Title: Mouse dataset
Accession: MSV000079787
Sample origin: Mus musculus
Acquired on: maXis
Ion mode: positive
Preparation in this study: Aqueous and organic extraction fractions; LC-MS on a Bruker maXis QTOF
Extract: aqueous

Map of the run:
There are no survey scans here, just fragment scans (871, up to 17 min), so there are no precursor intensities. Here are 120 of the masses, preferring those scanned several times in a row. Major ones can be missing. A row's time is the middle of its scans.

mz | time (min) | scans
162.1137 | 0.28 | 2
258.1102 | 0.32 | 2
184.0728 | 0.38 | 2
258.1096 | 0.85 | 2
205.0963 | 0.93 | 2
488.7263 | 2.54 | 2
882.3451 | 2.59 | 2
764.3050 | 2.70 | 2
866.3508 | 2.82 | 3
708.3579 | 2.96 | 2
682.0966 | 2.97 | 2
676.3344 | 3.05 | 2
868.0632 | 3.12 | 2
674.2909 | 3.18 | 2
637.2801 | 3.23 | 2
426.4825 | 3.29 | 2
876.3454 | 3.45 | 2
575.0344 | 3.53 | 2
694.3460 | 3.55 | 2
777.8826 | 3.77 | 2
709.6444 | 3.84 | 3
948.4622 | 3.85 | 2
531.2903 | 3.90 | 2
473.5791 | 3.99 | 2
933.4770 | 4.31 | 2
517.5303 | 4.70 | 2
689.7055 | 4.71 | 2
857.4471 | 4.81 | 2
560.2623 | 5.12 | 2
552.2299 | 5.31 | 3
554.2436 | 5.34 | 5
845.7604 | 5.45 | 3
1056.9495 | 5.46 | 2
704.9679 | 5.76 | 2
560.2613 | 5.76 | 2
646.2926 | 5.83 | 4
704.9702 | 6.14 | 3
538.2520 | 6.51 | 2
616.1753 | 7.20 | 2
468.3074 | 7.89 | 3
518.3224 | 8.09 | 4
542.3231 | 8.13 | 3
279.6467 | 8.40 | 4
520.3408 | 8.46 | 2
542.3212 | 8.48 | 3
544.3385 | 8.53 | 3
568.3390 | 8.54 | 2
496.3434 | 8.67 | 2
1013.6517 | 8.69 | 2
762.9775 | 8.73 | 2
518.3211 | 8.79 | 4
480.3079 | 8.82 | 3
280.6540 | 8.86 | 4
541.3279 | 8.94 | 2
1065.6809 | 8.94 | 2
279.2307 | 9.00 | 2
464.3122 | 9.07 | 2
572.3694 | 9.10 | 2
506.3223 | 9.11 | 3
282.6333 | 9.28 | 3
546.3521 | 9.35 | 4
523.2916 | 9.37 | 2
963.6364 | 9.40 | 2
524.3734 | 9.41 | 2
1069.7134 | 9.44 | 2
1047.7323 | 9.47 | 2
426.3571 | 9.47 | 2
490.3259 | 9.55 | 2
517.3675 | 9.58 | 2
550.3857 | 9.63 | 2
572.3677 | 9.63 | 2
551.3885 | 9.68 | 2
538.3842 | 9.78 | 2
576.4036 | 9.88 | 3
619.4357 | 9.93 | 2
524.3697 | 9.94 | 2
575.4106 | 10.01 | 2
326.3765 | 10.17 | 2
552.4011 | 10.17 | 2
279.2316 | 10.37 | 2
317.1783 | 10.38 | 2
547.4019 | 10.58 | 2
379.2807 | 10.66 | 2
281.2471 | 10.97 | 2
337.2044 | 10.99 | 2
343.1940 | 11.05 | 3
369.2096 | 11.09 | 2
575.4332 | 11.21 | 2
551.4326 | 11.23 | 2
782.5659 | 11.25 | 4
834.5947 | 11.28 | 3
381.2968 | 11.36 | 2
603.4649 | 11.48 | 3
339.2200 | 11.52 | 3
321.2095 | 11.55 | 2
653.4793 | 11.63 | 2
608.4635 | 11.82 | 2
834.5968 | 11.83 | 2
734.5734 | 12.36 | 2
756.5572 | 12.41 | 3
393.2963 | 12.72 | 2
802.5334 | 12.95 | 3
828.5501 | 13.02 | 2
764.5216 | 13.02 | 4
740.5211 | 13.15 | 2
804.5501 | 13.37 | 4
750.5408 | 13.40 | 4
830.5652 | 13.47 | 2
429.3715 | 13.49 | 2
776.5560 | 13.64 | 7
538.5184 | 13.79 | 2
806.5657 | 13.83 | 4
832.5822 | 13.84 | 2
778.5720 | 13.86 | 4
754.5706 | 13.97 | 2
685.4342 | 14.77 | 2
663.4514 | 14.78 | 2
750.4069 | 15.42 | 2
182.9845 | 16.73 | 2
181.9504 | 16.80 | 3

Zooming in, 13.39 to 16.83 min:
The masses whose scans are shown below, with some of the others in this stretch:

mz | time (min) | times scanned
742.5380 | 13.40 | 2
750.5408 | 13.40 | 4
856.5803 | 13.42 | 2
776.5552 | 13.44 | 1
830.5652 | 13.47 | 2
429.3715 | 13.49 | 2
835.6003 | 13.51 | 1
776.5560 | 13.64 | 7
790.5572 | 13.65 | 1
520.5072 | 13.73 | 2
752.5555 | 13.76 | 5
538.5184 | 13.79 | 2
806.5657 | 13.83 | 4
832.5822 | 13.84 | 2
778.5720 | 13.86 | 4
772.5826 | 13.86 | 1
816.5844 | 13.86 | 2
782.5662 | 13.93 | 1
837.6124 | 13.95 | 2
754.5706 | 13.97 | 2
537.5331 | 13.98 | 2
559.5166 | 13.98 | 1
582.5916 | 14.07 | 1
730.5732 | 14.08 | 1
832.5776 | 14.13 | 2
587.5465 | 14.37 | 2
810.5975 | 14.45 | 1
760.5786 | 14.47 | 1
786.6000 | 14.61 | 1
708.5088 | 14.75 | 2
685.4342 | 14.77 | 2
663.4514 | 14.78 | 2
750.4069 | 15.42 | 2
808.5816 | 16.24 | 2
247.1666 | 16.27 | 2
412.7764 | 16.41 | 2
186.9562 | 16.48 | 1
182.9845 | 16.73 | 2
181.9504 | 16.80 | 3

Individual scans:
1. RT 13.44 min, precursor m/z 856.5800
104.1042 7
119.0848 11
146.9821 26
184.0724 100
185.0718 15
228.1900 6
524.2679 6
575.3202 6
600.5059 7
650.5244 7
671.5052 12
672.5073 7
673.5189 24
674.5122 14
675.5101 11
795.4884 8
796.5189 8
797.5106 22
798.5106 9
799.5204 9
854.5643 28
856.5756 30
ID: A weak lead: PC 42:8;O, C50H84NO9P, [M+H-H2O]+. Confidence 0.59.
Peaks: 119.0848: C9H11+; 184.0724: C5H15NO4P+; 600.5059: C35H71NO4P+; 650.5244: C39H73NO4P+; 797.5106: C47H74O8P+ loss of C3H9N; 798.5106: C46H73NO8P+ loss of C4H10; 799.5204: C47H76O8P+ loss of C3H7N; 856.5756: C50H83NO8P+ (precursor)

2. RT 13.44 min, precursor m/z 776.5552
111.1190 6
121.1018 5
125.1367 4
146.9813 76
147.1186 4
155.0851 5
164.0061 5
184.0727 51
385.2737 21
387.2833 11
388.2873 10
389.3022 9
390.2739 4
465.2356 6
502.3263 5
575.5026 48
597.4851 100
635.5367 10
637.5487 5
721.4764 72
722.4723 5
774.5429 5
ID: Best ion formula, uncertain: C45H79NO7P+. Confidence 0.53.
Peaks: 121.1018: C9H13+; 155.0851: C12H11+; 184.0727: C5H15NO4P+; 388.2873: C24H38NO3+; 389.3022: C25H41O3+; 390.2739: C20H41NO4P+; 465.2356: C25H38O6P+; 502.3263: C26H49NO6P+; 575.5026: C37H67O4+

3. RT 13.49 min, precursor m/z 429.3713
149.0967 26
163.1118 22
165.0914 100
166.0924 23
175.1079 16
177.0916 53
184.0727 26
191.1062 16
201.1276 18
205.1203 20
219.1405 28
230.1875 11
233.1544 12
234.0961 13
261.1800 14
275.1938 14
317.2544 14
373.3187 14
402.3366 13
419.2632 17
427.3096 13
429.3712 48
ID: Best ion formula, uncertain: C29H49O2+. Some main peaks are unassigned, so the spectrum may be mixed.

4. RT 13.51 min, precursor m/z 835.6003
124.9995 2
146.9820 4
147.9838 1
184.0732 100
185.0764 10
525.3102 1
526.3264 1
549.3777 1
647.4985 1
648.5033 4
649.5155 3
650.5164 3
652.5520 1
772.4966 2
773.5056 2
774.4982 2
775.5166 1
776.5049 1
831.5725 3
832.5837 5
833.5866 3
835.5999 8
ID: Probably PC 40:6, C48H84NO8P, as [M+H]+. The selected precursor is its M+1 isotope peak. Confidence 0.71.

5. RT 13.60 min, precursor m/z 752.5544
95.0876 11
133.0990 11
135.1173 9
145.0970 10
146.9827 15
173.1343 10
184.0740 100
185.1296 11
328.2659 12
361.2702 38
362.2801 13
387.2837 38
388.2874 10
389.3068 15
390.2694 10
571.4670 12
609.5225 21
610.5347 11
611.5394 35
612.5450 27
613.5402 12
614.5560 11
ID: Best ion formula, uncertain: C43H79NO7P+. Confidence 0.61. Class: Glycerophospholipids.
Peaks: 135.1173: C10H15+; 146.9827: C4H4O4P+; 328.2659: C22H34NO+; 361.2702: C23H37O3+; 362.2801: C19H41NO3P+; 389.3068: C25H41O3+; 611.5394: C41H71O3+; 612.5450: C37H75NO3P+

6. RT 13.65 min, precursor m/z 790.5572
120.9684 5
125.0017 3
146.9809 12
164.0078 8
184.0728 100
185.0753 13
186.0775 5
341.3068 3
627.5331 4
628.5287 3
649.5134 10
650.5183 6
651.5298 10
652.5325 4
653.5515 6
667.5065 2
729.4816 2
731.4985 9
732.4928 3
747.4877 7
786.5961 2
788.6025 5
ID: Probably PC 34:2;O2, C42H80NO10P, as [M+H]+. A better scan would help confirm this. Confidence 0.71.
Peaks: 120.9684: C2H2O4P+; 184.0728: C5H15NO4P+; 649.5134: C36H74O7P+; 651.5298: C36H76O7P+; 653.5515: C36H78O7P+

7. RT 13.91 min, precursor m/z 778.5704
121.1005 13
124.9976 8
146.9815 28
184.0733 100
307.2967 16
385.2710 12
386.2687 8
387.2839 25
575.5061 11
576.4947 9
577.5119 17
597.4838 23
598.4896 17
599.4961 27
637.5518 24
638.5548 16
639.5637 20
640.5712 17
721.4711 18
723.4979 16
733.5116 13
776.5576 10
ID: Composition C45H81NO7P+; not identified further. A better scan would help confirm this. Confidence 0.95.
Peaks: 121.1005: C9H13+; 184.0733: C5H15NO4P+; 307.2967: C21H39O+; 575.5061: C37H67O4+; 733.5116: C43H74O7P+ loss of C2H7N

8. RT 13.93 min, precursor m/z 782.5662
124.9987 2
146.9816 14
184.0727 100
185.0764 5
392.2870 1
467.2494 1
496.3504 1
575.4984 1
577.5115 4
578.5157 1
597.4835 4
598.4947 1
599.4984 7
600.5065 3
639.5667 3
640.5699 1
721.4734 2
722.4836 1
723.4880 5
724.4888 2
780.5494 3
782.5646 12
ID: Best ion formula, uncertain: C42H82NNaO8P+. Confidence 0.64. Class: Glycerophospholipids.
Peaks: 146.9816: C2H5NaO4P+; 723.4880: C39H73NaO8P+ loss of C3H9N; 782.5646: C42H82NNaO8P+ (precursor)

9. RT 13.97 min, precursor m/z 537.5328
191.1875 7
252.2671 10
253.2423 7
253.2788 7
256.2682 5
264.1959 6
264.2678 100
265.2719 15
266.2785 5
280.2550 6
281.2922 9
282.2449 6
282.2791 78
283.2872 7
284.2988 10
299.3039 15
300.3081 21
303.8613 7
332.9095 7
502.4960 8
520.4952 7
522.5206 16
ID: Best ion formula, uncertain: C34H69N2O2+. A better scan would help confirm this. Confidence 0.78.
Candidates for C34H68N2O2 [M+H]+, with the chance of each: N-[2-(hexadecanoylamino)ethyl]hexadecanamide, CCCCCCCCCCCCCCCC(=O)NCCNC(=O)CCCCCCCCCCCCCCC (0.11); something else (0.89)
Peaks: 252.2671: C17H34N+; 264.2678: C18H34N+; 281.2922: C18H37N2+; 282.2449: C17H32NO2+; 282.2791: C18H36NO+; 299.3039: C18H39N2O+; 502.4960: C34H64NO+ loss of H2O + NH3

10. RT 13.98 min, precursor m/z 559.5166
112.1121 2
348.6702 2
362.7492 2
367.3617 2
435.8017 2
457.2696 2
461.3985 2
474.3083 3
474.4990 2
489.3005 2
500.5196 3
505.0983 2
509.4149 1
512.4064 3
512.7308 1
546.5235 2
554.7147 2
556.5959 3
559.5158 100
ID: Composition C34H68N2NaO2+; not identified further. This ion alone may not settle the call.

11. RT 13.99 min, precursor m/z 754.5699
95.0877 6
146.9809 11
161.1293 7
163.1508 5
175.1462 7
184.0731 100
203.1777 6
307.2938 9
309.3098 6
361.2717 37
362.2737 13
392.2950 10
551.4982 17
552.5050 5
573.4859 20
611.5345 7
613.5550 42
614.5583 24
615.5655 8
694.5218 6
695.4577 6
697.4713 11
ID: Best ion formula, uncertain: C43H81NO7P+. A better scan would help confirm this. Confidence 0.85.
Peaks: 184.0731: C5H15NO4P+; 203.1777: C15H23+; 361.2717: C23H37O3+; 573.4859: C37H65O4+; 613.5550: C41H73O3+; 614.5583: C37H77NO3P+; 694.5218: C40H73NO6P+ loss of C3H8O

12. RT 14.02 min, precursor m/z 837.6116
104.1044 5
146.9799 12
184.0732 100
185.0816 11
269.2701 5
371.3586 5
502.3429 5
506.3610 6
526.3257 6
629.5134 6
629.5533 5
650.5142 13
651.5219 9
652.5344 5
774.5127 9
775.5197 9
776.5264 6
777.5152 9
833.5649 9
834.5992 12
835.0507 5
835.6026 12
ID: Best ion formula, uncertain: C47H86N2O8P+.
Peaks: 184.0732: C5H15NO4P+; 185.0816: C9H13O4+; 502.3429: C30H49NO3P+; 506.3610: C26H53NO6P+; 526.3257: C28H49NO6P+; 650.5142: C35H73NO7P+

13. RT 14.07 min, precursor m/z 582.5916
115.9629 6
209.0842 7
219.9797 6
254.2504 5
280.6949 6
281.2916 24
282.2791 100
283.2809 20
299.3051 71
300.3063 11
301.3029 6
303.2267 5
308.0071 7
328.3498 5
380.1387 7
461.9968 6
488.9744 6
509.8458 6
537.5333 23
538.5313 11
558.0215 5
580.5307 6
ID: Best ion formula, uncertain: C36H76N3O2+. A better scan would help confirm this. Confidence 0.69.
Candidates for C36H72N2O2 [M+NH4]+, with the chance of each: N-[2-(hexadecanoylamino)ethyl]octadecanamide, CCCCCCCCCCCCCCCCCC(=O)NCCNC(=O)CCCCCCCCCCCCCCC (0.30); something else (0.70)
Peaks: 282.2791: C18H36NO+; 299.3051: C18H39N2O+; 537.5333: C34H69N2O2+ loss of C2H7N; 538.5313: C33H68N3O2+ loss of C3H8

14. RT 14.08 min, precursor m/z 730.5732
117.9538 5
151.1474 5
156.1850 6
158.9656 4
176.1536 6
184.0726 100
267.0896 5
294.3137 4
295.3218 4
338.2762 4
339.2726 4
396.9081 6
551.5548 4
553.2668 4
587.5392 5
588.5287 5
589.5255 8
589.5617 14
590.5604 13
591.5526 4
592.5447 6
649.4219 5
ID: Best ion formula, uncertain: C41H81NO7P+. Confidence 0.72. Class: Glycerophospholipids.
Peaks: 151.1474: C11H19+; 184.0726: C5H15NO4P+; 294.3137: C20H40N+; 551.5548: C40H71+; 587.5392: C39H71O3+; 590.5604: C35H77NO3P+; 591.5526: C35H76O4P+; 592.5447: C34H75NO4P+

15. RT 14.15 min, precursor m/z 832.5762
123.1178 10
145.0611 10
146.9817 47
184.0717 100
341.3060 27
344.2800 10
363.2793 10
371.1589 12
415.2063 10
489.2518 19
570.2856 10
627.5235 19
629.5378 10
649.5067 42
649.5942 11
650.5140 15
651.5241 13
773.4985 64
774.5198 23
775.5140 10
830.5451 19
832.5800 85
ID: Probably PC 40:7, C48H82NO8P, as [M+H]+. A better scan would help confirm this. Confidence 0.71.
Peaks: 123.1178: C9H15+; 184.0717: C5H15NO4P+; 341.3060: C21H41O3+; 344.2800: C19H38NO4+; 649.5942: C45H77O2+; 832.5800: C48H83NO8P+ (precursor)

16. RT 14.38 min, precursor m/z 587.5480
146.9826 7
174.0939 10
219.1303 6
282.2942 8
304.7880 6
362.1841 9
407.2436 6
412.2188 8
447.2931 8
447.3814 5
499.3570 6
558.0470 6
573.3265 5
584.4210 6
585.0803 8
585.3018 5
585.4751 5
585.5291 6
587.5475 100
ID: Composition C36H72N2NaO2+; not identified further. This ion alone may not settle the call.

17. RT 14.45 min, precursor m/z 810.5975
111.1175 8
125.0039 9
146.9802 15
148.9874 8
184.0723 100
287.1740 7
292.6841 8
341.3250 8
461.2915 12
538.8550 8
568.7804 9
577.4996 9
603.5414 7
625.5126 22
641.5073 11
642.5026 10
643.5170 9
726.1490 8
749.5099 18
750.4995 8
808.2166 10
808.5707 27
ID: Ion C46H85NO8P+, likely [M+H]+ of C46H84NO8P; structure open. Confidence 0.81. Class: Glycerophospholipids.
Peaks: 111.1175: C8H15+; 184.0723: C5H15NO4P+; 641.5073: C34H74O8P+

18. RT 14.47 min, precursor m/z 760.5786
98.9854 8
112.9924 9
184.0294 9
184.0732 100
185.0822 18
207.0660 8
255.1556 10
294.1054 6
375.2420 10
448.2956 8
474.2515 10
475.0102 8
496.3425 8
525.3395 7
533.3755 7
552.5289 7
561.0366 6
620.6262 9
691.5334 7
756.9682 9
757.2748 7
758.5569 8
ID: Probably PC 34:1, C42H82NO8P, as [M+H]+. Confidence 0.82.
Peaks: 98.9854: H4O4P+; 184.0732: C5H15NO4P+; 185.0822: C9H13O4+; 207.0660: C11H11O4+; 496.3425: C24H51NO7P+; 691.5334: C38H76O8P+ loss of C4H7N

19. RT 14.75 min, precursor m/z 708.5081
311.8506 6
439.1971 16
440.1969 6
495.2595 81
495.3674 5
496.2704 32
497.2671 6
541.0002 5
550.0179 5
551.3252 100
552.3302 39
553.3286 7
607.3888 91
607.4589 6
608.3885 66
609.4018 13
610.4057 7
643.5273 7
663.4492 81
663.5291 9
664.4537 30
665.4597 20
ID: Precursor loses C2H7N to 663.4492. Ranked ion formulas (unconfirmed): C37H76NO7P2+, score 0.17. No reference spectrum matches.

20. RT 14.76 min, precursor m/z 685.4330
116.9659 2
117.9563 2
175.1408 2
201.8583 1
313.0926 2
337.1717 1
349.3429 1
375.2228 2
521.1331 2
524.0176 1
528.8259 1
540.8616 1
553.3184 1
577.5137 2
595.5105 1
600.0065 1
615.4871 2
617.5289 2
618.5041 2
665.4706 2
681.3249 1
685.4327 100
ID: Composition C42H63NaO4P+; not identified further. This ion alone may not settle the call.

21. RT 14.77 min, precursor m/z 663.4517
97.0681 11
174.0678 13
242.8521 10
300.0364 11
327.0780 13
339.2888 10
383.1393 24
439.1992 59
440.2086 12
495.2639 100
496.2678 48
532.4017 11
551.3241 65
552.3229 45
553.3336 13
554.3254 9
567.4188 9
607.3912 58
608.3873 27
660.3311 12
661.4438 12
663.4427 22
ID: [M+H]+ of C42H63O4P. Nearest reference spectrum Tris(2,4-di-tert-butylphenyl)phosphate, CC(C)(C)c1ccc(OP(=O)(Oc2ccc(C(C)(C)C)cc2C(C)(C)C)Oc2ccc(C(C)(C)C)cc2C(C)(C)C)c(C(C)(C)C)c1; the fit is partial, so an isomer is as likely. Belongs to Organic acids and derivatives > Organic phosphoric acids and derivatives.
Peaks: 383.1393: C22H24O4P+; 439.1992: C26H32O4P+; 495.2639: C30H40O4P+; 551.3241: C34H48O4P+; 607.3912: C38H56O4P+ loss of C4H8

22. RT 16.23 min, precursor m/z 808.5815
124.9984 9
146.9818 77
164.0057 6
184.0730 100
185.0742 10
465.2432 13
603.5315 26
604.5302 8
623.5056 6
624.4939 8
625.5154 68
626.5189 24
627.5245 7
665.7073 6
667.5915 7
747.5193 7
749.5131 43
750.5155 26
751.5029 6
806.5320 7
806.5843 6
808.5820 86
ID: Best ion formula, uncertain: C44H84NNaO8P+. Confidence 0.87. Class: Glycerophospholipids. A better scan would help confirm this.
Peaks: 146.9818: C2H5NaO4P+; 749.5131: C41H75NaO8P+ loss of C3H9N; 808.5820: C44H84NNaO8P+ (precursor)

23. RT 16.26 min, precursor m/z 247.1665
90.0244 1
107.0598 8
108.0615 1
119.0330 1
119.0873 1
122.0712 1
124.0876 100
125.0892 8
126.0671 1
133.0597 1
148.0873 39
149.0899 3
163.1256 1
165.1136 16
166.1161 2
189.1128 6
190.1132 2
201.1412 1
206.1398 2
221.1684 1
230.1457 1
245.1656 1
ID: Best ion formula, uncertain: C12H19N6+. Confidence 0.74.
Peaks: 107.0598: C6H7N2+; 124.0876: C6H10N3+; 148.0873: C8H10N3+ loss of C4H9N3; 165.1136: C8H13N4+ loss of C4H6N2; 189.1128: C10H13N4+ loss of C2H6N2

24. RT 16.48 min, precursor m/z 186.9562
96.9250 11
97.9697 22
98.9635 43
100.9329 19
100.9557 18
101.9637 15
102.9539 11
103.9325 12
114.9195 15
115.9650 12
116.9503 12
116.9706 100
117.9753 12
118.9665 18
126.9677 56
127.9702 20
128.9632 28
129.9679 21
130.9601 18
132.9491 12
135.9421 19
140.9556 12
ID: Likely inorganic or metal-containing ion. A better scan would help confirm this. Confidence 0.78.

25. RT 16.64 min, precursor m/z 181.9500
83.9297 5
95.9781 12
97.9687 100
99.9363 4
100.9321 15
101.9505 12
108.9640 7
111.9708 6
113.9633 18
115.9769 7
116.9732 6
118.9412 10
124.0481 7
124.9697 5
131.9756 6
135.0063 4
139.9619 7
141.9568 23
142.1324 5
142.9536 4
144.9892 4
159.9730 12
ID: Likely inorganic or metal-containing ion. Confidence 0.80.

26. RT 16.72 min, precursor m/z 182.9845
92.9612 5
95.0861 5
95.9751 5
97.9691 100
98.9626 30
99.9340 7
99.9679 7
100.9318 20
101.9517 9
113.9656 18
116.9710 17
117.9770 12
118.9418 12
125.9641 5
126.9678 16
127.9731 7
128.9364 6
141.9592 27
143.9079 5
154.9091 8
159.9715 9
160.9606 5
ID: Likely inorganic or metal-containing ion. Confidence 0.80.

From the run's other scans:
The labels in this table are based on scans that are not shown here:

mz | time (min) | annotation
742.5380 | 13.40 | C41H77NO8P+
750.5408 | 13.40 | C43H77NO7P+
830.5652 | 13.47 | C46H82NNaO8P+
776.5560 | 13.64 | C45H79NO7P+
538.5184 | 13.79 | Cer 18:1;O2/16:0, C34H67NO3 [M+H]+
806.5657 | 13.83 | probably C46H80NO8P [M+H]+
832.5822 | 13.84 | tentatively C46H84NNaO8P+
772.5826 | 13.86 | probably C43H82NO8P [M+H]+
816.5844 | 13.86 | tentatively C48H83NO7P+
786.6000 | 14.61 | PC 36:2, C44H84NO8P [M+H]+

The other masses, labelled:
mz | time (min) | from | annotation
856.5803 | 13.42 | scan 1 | tentatively PC 42:8;O, C50H84NO9P [M+H-H2O]+
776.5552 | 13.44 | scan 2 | tentatively C45H79NO7P+
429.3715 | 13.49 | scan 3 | tentatively C29H49O2+ (the spectrum may be mixed)
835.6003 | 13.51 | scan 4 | perhaps an isotope peak of C48H85NO8P+
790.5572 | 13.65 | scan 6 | likely PC 34:2;O2, C42H80NO10P [M+H]+
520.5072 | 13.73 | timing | probably [M+H-H2O]+ of the molecule that gives 538.5184 (Cer 18:1;O2/16:0)
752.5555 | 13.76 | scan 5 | tentatively C43H79NO7P+
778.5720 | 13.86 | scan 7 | probably C45H81NO7P+
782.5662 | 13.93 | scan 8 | tentatively C42H82NNaO8P+
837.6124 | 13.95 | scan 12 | tentatively C47H86N2O8P+
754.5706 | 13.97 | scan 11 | tentatively C43H81NO7P+
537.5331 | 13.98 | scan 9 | tentatively C34H69N2O2+
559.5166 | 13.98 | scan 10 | probably C34H68N2NaO2+
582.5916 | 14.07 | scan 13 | tentatively C36H76N3O2+
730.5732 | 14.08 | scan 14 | tentatively C41H81NO7P+
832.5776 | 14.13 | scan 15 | likely PC 40:7, C48H82NO8P [M+H]+
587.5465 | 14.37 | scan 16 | probably C36H72N2NaO2+
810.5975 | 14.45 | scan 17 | probably C46H84NO8P [M+H]+
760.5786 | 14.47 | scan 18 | likely PC 34:1, C42H82NO8P [M+H]+
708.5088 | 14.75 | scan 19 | unlabelled
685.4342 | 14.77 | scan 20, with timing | probably [M+Na]+ of the molecule that gives 663.4514 (tentatively Tris(2,4-di-tert-butylphenyl)phosphate or an isomer), usually a lab contaminant
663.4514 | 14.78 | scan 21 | tentatively Tris(2,4-di-tert-butylphenyl)phosphate or an isomer, C42H63O4P [M+H]+, usually a lab contaminant
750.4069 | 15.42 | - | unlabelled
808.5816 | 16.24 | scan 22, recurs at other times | tentatively C44H84NNaO8P+ (perhaps background, or a peak's tail)
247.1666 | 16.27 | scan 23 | tentatively C12H19N6+
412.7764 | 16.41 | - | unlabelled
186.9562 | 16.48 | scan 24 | probably an inorganic or metal-containing ion
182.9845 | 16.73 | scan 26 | probably an inorganic or metal-containing ion
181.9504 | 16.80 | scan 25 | probably an inorganic or metal-containing ion

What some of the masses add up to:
- At 13.79 min, 2 masses probably come from one molecule, Cer 18:1;O2/16:0 (C34H67NO3): 538.5184 [M+H]+ and 520.5072 [M+H-H2O]+.
- At 14.78 min, 2 masses probably come from one molecule, tentatively Tris(2,4-di-tert-butylphenyl)phosphate or an isomer (C42H63O4P), usually a lab contaminant: 663.4514 [M+H]+ and 685.4342 [M+Na]+.